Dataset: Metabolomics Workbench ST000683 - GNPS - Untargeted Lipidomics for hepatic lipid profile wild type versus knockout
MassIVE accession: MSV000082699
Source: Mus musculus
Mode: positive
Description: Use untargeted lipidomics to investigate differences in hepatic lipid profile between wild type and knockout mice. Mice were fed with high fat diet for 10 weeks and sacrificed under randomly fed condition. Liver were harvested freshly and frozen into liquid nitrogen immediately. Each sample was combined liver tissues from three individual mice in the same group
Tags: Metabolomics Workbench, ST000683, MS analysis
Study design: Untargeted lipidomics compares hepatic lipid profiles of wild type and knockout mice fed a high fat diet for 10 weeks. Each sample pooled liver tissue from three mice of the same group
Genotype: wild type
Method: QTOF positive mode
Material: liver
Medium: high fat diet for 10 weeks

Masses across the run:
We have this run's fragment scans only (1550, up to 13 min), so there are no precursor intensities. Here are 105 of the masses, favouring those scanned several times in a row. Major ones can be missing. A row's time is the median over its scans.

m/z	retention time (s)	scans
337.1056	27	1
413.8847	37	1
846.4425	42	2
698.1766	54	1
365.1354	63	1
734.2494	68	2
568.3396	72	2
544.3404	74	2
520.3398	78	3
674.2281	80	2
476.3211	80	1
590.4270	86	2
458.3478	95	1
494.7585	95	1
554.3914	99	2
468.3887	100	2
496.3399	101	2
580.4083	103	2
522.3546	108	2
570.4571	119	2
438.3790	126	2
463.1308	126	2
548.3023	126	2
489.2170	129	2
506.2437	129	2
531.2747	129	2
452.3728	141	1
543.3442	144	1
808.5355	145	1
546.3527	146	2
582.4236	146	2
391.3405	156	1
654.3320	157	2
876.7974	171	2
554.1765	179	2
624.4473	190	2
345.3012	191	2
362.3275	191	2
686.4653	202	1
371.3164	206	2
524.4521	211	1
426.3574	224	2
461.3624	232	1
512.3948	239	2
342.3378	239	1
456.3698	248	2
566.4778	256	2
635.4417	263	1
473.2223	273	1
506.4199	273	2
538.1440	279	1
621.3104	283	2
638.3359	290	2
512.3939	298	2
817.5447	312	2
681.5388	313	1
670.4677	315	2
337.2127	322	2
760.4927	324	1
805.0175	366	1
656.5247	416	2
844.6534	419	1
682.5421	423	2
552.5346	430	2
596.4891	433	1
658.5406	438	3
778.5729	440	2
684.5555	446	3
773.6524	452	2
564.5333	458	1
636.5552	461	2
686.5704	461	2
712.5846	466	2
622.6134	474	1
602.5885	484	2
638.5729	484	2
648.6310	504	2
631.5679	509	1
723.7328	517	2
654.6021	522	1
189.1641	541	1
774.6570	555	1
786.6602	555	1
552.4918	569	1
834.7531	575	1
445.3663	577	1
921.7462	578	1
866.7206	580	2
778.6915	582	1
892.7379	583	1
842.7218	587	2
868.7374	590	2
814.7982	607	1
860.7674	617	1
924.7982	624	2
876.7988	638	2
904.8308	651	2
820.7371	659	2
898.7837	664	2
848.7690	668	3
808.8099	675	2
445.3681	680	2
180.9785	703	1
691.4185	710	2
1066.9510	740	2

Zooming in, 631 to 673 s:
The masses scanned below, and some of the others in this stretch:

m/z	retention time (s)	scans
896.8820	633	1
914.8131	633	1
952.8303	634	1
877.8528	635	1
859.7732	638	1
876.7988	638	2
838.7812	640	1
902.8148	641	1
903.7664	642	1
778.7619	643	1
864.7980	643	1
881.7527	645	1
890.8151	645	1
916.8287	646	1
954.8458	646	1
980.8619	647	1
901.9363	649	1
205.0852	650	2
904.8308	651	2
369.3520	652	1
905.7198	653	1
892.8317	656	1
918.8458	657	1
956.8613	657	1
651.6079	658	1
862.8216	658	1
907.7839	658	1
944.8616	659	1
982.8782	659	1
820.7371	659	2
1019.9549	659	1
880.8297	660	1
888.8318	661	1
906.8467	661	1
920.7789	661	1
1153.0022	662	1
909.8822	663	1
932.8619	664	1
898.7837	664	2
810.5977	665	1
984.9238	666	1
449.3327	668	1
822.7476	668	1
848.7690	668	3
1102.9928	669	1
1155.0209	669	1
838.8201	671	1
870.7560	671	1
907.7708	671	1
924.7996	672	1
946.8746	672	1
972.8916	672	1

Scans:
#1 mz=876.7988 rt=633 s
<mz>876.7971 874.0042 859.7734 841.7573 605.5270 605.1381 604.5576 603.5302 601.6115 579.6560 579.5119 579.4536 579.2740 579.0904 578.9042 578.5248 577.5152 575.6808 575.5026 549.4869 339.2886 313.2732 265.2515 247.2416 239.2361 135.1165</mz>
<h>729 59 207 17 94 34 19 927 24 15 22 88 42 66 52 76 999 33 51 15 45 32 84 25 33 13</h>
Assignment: [M+NH4]+ of TG 52:2, C55H102O6 (rule-based lipid annotation).
Peak assignments:
265.2515: C18H33O+
339.2886: C21H39O3+
575.5026: C37H67O4+
859.7734: C55H103O6+ (loss of NH3)
876.7971: precursor

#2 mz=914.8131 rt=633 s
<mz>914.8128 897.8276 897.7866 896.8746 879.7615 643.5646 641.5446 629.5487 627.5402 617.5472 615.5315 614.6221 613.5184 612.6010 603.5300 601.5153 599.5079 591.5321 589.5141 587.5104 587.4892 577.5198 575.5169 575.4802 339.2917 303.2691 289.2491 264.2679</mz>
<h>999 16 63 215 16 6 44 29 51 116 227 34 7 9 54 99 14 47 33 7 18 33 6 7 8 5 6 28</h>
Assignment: Composition C58H108NO6+; not identified further. Estimated probability 0.99. Class: Glycerolipids.
Peak assignments:
264.2679: C18H34N+
577.5198: C37H69O4+
591.5321: C38H71O4+
599.5079: C39H67O4+
614.6221: C42H80NO+
615.5315: C40H71O4+
617.5472: C40H73O4+
629.5487: C41H73O4+
897.7866: C58H105O6+ (loss of NH3)
914.8128: precursor

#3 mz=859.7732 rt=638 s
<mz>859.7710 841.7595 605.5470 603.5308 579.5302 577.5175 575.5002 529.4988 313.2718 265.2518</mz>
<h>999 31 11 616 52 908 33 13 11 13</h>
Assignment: Comes out with scan 1, and the two masses fit one molecule, C55H102O6, as [M+NH4]+ there and [M+H]+ here. The ion is then C55H103O6+.
Peak assignments:
577.5175: C37H69O4+
859.7710: precursor

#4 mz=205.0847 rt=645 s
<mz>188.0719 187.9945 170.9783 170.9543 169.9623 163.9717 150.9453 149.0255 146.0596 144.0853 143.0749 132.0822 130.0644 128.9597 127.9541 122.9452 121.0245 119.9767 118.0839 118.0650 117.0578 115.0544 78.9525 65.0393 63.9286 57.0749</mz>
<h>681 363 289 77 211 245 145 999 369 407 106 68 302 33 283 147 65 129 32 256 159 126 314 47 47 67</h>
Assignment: Best ion formula, uncertain: C12H13O3+. A better scan would help confirm this. Much of the strong signal is not assigned to this ion.

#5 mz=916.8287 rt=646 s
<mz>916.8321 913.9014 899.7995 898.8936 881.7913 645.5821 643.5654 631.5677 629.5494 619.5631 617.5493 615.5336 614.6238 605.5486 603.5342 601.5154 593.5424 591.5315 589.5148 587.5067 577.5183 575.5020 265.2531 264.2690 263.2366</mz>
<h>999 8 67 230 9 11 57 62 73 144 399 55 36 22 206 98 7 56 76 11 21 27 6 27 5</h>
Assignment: Lipid: TG 55:3 (C58H106O6, [M+NH4]+).
Peak assignments:
264.2690: C18H34N+
575.5020: C37H67O4+
577.5183: C37H69O4+
591.5315: C38H71O4+
603.5342: C39H71O4+
605.5486: C39H73O4+
614.6238: C42H80NO+
615.5336: C40H71O4+
617.5493: C40H73O4+
619.5631: C40H75O4+
629.5494: C41H73O4+
631.5677: C41H75O4+
643.5654: C42H75O4+
916.8321: precursor

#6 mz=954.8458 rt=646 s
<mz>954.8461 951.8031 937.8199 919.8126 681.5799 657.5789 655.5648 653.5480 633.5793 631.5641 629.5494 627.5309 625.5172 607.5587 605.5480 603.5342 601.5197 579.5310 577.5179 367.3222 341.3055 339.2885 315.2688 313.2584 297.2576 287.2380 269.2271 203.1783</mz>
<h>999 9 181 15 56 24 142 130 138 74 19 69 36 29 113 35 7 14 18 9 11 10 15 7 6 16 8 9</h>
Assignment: [M+NH4]+ of TG 58:5, C61H108O6 (rule-based lipid annotation).
Peak assignments:
203.1783: C15H23+
269.2271: C20H29+
287.2380: C20H31O+
315.2688: C22H35O+
339.2885: C21H39O3+
341.3055: C21H41O3+
367.3222: C23H43O3+
577.5179: C37H69O4+
603.5342: C39H71O4+
605.5480: C39H73O4+
625.5172: C41H69O4+
629.5494: C41H73O4+
631.5641: C41H75O4+
633.5793: C41H77O4+
653.5480: C43H73O4+
655.5648: C43H75O4+
657.5789: C43H77O4+
681.5799: C45H77O4+
919.8126: C61H107O5+ (loss of H2O + NH3)
937.8199: C61H109O6+ (loss of NH3)
954.8461: precursor

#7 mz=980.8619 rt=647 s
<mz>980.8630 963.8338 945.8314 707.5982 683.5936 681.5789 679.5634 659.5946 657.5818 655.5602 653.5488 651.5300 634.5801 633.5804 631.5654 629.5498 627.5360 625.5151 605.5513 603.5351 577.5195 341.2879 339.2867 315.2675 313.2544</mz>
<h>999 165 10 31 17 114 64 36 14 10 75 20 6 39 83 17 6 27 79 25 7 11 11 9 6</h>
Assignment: triacylglycerol; TG 60:6; C63H110O6; [M+NH4]+.
Peak assignments:
315.2675: C22H35O+
577.5195: C37H69O4+
603.5351: C39H71O4+
605.5513: C39H73O4+
629.5498: C41H73O4+
631.5654: C41H75O4+
633.5804: C41H77O4+
653.5488: C43H73O4+
657.5818: C43H77O4+
659.5946: C43H79O4+
679.5634: C45H75O4+
681.5789: C45H77O4+
683.5936: C45H79O4+
707.5982: C47H79O4+
945.8314: C63H109O5+ (loss of H2O + NH3)
963.8338: C63H111O6+ (loss of NH3)
980.8630: precursor

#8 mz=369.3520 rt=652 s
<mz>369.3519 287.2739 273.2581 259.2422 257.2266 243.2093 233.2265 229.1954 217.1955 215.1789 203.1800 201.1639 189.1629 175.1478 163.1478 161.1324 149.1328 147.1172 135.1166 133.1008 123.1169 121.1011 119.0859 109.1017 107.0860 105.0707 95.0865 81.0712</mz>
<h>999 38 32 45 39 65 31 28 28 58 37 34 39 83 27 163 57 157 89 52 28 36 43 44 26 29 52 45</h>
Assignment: Composition C27H45+; not identified further. Estimated probability 1.00. Class: Steroids and steroid derivatives.
Peak assignments:
95.0865: C7H11+
105.0707: C8H9+
107.0860: C8H11+
109.1017: C8H13+
119.0859: C9H11+
121.1011: C9H13+
123.1169: C9H15+
133.1008: C10H13+
135.1166: C10H15+
147.1172: C11H15+
149.1328: C11H17+
161.1324: C12H17+
163.1478: C12H19+
175.1478: C13H19+ (loss of C14H26)
189.1629: C14H21+ (loss of C13H24)
201.1639: C15H21+ (loss of C12H24)
203.1800: C15H23+ (loss of C12H22)
215.1789: C16H23+ (loss of C11H22)
217.1955: C16H25+ (loss of C11H20)
229.1954: C17H25+ (loss of C10H20)
233.2265: C17H29+ (loss of C10H16)
257.2266: C19H29+ (loss of C8H16)
259.2422: C19H31+ (loss of C8H14)
273.2581: C20H33+ (loss of C7H12)
287.2739: C21H35+ (loss of C6H10)
369.3519: precursor

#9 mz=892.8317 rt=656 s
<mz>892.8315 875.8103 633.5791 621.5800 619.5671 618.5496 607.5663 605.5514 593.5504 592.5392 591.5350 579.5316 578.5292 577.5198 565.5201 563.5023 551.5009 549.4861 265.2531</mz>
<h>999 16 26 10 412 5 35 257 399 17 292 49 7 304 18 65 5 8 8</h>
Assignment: Lipid: TG 53:1 (C56H106O6, [M+NH4]+).
Peak assignments:
563.5023: C36H67O4+
565.5201: C36H69O4+
577.5198: C37H69O4+
579.5316: C37H71O4+
591.5350: C38H71O4+
593.5504: C38H73O4+
605.5514: C39H73O4+
607.5663: C39H75O4+
619.5671: C40H75O4+
633.5791: C41H77O4+
892.8315: precursor

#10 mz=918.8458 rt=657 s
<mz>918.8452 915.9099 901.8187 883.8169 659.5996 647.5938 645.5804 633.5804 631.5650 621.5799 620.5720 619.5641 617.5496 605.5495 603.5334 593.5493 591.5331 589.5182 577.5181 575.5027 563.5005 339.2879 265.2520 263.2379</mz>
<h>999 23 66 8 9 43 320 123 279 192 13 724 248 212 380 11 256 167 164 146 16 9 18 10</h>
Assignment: [M+NH4]+ of TG 55:2, C58H108O6 (rule-based lipid annotation).
Peak assignments:
575.5027: C37H67O4+
577.5181: C37H69O4+
589.5182: C38H69O4+
591.5331: C38H71O4+
603.5334: C39H71O4+
605.5495: C39H73O4+
617.5496: C40H73O4+
619.5641: C40H75O4+
621.5799: C40H77O4+
631.5650: C41H75O4+
633.5804: C41H77O4+
645.5804: C42H77O4+
647.5938: C42H79O4+
901.8187: C58H109O6+ (loss of NH3)
918.8452: precursor

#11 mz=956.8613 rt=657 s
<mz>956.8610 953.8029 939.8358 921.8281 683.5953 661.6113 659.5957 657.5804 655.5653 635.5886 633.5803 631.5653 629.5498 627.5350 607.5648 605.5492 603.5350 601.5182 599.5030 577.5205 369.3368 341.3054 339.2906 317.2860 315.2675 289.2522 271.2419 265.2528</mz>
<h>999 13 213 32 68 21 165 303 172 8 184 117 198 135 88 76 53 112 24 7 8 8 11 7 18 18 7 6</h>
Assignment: triacylglycerol; TG 58:4; C61H110O6; [M+NH4]+.
Peak assignments:
289.2522: C20H33O+
315.2675: C22H35O+
599.5030: C39H67O4+
601.5182: C39H69O4+
603.5350: C39H71O4+
605.5492: C39H73O4+
607.5648: C39H75O4+
627.5350: C41H71O4+
629.5498: C41H73O4+
631.5653: C41H75O4+
633.5803: C41H77O4+
655.5653: C43H75O4+
657.5804: C43H77O4+
659.5957: C43H79O4+
661.6113: C43H81O4+
683.5953: C45H79O4+
921.8281: C61H109O5+ (loss of H2O + NH3)
939.8358: C61H111O6+ (loss of NH3)
956.8610: precursor

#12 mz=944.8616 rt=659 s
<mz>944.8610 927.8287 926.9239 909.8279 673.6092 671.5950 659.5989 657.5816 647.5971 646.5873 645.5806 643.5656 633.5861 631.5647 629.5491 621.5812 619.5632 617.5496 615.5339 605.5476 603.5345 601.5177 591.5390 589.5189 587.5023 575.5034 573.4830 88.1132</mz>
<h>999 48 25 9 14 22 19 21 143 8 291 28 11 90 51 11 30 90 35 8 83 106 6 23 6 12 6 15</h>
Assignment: Level 3: TG 57:3 | C60H110O6 | [M+NH4]+. Only the total of carbons and double bonds is known.
Peak assignments:
88.1132: C5H14N+
575.5034: C37H67O4+
589.5189: C38H69O4+
601.5177: C39H69O4+
603.5345: C39H71O4+
615.5339: C40H71O4+
617.5496: C40H73O4+
619.5632: C40H75O4+
629.5491: C41H73O4+
631.5647: C41H75O4+
643.5656: C42H75O4+
645.5806: C42H77O4+
647.5971: C42H79O4+
657.5816: C43H77O4+
659.5989: C43H79O4+
671.5950: C44H79O4+
673.6092: C44H81O4+
944.8610: precursor

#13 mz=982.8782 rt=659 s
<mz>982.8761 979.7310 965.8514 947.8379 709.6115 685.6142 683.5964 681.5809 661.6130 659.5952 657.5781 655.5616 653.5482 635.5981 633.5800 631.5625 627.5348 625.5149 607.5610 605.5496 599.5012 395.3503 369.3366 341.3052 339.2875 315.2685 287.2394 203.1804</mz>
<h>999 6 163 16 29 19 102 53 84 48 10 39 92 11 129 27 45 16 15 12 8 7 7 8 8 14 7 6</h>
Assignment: [M+NH4]+ of TG 60:5, C63H112O6 (rule-based lipid annotation).
Peak assignments:
315.2685: C22H35O+
339.2875: C21H39O3+
341.3052: C21H41O3+
369.3366: C23H45O3+
395.3503: C25H47O3+
599.5012: C39H67O4+
605.5496: C39H73O4+
627.5348: C41H71O4+
631.5625: C41H75O4+
633.5800: C41H77O4+
635.5981: C41H79O4+
653.5482: C43H73O4+
657.5781: C43H77O4+
659.5952: C43H79O4+
661.6130: C43H81O4+
681.5809: C45H77O4+
683.5964: C45H79O4+
685.6142: C45H81O4+
709.6115: C47H81O4+
947.8379: C63H111O5+ (loss of H2O + NH3)
965.8514: C63H113O6+ (loss of NH3)
982.8761: precursor

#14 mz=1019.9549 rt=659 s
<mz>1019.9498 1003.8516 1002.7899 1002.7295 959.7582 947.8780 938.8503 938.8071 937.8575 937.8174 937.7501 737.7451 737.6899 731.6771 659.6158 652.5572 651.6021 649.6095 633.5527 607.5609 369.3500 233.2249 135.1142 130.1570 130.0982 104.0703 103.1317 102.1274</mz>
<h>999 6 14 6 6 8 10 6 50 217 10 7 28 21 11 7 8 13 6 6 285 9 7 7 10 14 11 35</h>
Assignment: Fragments with one fitting formula: 104.0703 C4H10NO2+, 102.1274 C6H16N+.

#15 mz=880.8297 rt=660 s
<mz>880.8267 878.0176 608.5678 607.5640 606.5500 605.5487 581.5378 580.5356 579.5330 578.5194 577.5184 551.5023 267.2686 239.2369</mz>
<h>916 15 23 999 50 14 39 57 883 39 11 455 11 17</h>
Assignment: [M+NH4]+ of TG 52:0, C55H106O6 (rule-based lipid annotation).
Peak assignments:
551.5023: C35H67O4+
579.5330: C37H71O4+
607.5640: C39H75O4+
880.8267: precursor

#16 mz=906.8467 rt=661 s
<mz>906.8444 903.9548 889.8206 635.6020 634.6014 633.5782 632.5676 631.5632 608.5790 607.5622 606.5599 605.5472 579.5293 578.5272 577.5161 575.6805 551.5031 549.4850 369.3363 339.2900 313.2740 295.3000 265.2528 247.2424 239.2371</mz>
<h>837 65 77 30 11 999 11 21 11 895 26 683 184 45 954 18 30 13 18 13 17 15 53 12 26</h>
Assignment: [M+NH4]+ of TG 54:1, C57H108O6 (rule-based lipid annotation).
Peak assignments:
265.2528: C18H33O+
577.5161: C37H69O4+
605.5472: C39H73O4+
633.5782: C41H77O4+
889.8206: C57H109O6+ (loss of NH3)
906.8444: precursor

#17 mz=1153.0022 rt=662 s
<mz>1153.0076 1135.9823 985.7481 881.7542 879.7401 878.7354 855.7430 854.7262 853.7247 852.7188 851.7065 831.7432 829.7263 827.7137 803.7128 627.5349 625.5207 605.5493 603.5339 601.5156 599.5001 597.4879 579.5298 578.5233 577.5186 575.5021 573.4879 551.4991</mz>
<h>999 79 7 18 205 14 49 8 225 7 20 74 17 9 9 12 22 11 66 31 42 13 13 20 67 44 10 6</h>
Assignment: Likely formula C73H130O8 ([M+NH4]+, ion C73H134NO8+). Estimated probability 0.94. Class: Glycerolipids.
Peak assignments:
827.7137: C53H95O6+
829.7263: C53H97O6+
831.7432: C53H99O6+
853.7247: C55H97O6+
855.7430: C55H99O6+
879.7401: C57H99O6+
1135.9823: C73H131O8+ (loss of NH3)
1153.0076: precursor

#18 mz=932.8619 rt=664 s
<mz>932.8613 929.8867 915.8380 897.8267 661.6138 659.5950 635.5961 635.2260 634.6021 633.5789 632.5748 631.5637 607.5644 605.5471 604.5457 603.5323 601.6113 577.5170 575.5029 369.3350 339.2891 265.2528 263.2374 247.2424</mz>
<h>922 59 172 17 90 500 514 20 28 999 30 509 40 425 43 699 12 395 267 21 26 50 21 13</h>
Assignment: Level 3: TG 56:2 | C59H110O6 | [M+NH4]+. Sum composition; the individual chains are not resolved.
Peak assignments:
265.2528: C18H33O+
575.5029: C37H67O4+
577.5170: C37H69O4+
603.5323: C39H71O4+
605.5471: C39H73O4+
607.5644: C39H75O4+
631.5637: C41H75O4+
633.5789: C41H77O4+
635.5961: C41H79O4+
659.5950: C43H79O4+
661.6138: C43H81O4+
915.8380: C59H111O6+ (loss of NH3)
932.8613: precursor

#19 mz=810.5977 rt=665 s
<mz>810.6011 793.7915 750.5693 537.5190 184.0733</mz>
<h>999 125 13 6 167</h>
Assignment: Likely formula C46H84NO8P ([M+H]+, ion C46H85NO8P+). Estimated probability 0.84. Class: Glycerophospholipids.
Peak assignments:
184.0733: C5H15NO4P+
810.6011: precursor

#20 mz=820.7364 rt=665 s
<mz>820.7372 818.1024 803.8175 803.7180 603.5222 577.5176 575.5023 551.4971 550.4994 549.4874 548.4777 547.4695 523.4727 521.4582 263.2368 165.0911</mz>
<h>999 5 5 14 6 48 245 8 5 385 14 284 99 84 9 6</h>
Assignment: [M+NH4]+ of TG 48:2, C51H94O6 (rule-based lipid annotation).
Peak assignments:
521.4582: C33H61O4+
523.4727: C33H63O4+
547.4695: C35H63O4+
549.4874: C35H65O4+
575.5023: C37H67O4+
577.5176: C37H69O4+
820.7372: precursor

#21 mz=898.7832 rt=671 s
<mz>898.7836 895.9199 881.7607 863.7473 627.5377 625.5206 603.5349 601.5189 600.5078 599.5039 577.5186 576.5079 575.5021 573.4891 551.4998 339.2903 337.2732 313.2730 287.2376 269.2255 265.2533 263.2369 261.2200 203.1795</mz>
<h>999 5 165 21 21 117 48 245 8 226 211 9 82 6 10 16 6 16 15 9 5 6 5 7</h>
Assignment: [M+NH4]+ of TG 54:5, C57H100O6 (rule-based lipid annotation). Only the total of carbons and double bonds is known.
Peak assignments:
287.2376: C20H31O+
313.2730: C19H37O3+
339.2903: C21H39O3+
575.5021: C37H67O4+
577.5186: C37H69O4+
599.5039: C39H67O4+
601.5189: C39H69O4+
603.5349: C39H71O4+
625.5206: C41H69O4+
627.5377: C41H71O4+
863.7473: C57H99O5+ (loss of H2O + NH3)
881.7607: C57H101O6+ (loss of NH3)
898.7836: precursor

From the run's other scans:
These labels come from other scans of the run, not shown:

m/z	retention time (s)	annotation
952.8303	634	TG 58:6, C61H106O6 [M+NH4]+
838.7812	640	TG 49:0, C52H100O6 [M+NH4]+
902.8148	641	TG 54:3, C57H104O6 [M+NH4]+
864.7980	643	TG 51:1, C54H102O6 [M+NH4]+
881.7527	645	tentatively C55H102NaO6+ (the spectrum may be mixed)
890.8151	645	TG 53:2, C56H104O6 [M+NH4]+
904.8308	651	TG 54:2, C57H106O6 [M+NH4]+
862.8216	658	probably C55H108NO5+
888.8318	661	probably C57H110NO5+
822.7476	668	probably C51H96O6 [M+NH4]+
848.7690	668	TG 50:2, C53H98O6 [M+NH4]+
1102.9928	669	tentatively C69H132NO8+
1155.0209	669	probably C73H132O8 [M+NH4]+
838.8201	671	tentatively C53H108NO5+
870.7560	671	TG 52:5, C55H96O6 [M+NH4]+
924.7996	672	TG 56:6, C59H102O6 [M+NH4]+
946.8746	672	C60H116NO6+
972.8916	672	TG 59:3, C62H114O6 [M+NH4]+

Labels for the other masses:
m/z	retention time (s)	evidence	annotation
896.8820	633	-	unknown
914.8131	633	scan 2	C58H108NO6+
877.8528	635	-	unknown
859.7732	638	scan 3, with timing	probably [M+H]+ of the molecule that gives 876.7988 (TG 52:2)
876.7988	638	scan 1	TG 52:2, C55H102O6 [M+NH4]+
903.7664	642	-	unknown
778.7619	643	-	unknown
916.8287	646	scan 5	TG 55:3, C58H106O6 [M+NH4]+
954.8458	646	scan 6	TG 58:5, C61H108O6 [M+NH4]+
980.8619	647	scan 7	TG 60:6, C63H110O6 [M+NH4]+
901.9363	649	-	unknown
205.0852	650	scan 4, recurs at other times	tentatively C12H13O3+ (the spectrum may be mixed) (perhaps background, or a peak's tail)
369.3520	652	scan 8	C27H45+
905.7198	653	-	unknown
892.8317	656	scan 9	TG 53:1, C56H106O6 [M+NH4]+
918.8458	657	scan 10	TG 55:2, C58H108O6 [M+NH4]+
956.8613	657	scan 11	TG 58:4, C61H110O6 [M+NH4]+
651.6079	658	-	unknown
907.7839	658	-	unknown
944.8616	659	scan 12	TG 57:3, C60H110O6 [M+NH4]+
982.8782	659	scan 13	TG 60:5, C63H112O6 [M+NH4]+
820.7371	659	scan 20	TG 48:2, C51H94O6 [M+NH4]+
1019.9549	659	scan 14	unknown
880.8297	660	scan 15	TG 52:0, C55H106O6 [M+NH4]+
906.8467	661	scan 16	TG 54:1, C57H108O6 [M+NH4]+
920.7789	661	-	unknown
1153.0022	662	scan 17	probably C73H130O8 [M+NH4]+
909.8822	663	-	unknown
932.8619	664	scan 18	TG 56:2, C59H110O6 [M+NH4]+
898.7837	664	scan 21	TG 54:5, C57H100O6 [M+NH4]+
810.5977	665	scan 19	probably C46H84NO8P [M+H]+
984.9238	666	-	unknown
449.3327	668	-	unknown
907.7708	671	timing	probably [M+H]+ of the molecule that gives 924.7996 (TG 56:6)

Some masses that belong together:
- At 638 s, 2 masses probably come from one molecule, TG 52:2 (C55H102O6): 876.7988 [M+NH4]+ and 859.7732 [M+H]+.
- At 672 s, 2 masses probably come from one molecule, TG 56:6 (C59H102O6): 924.7996 [M+NH4]+ and 907.7708 [M+H]+.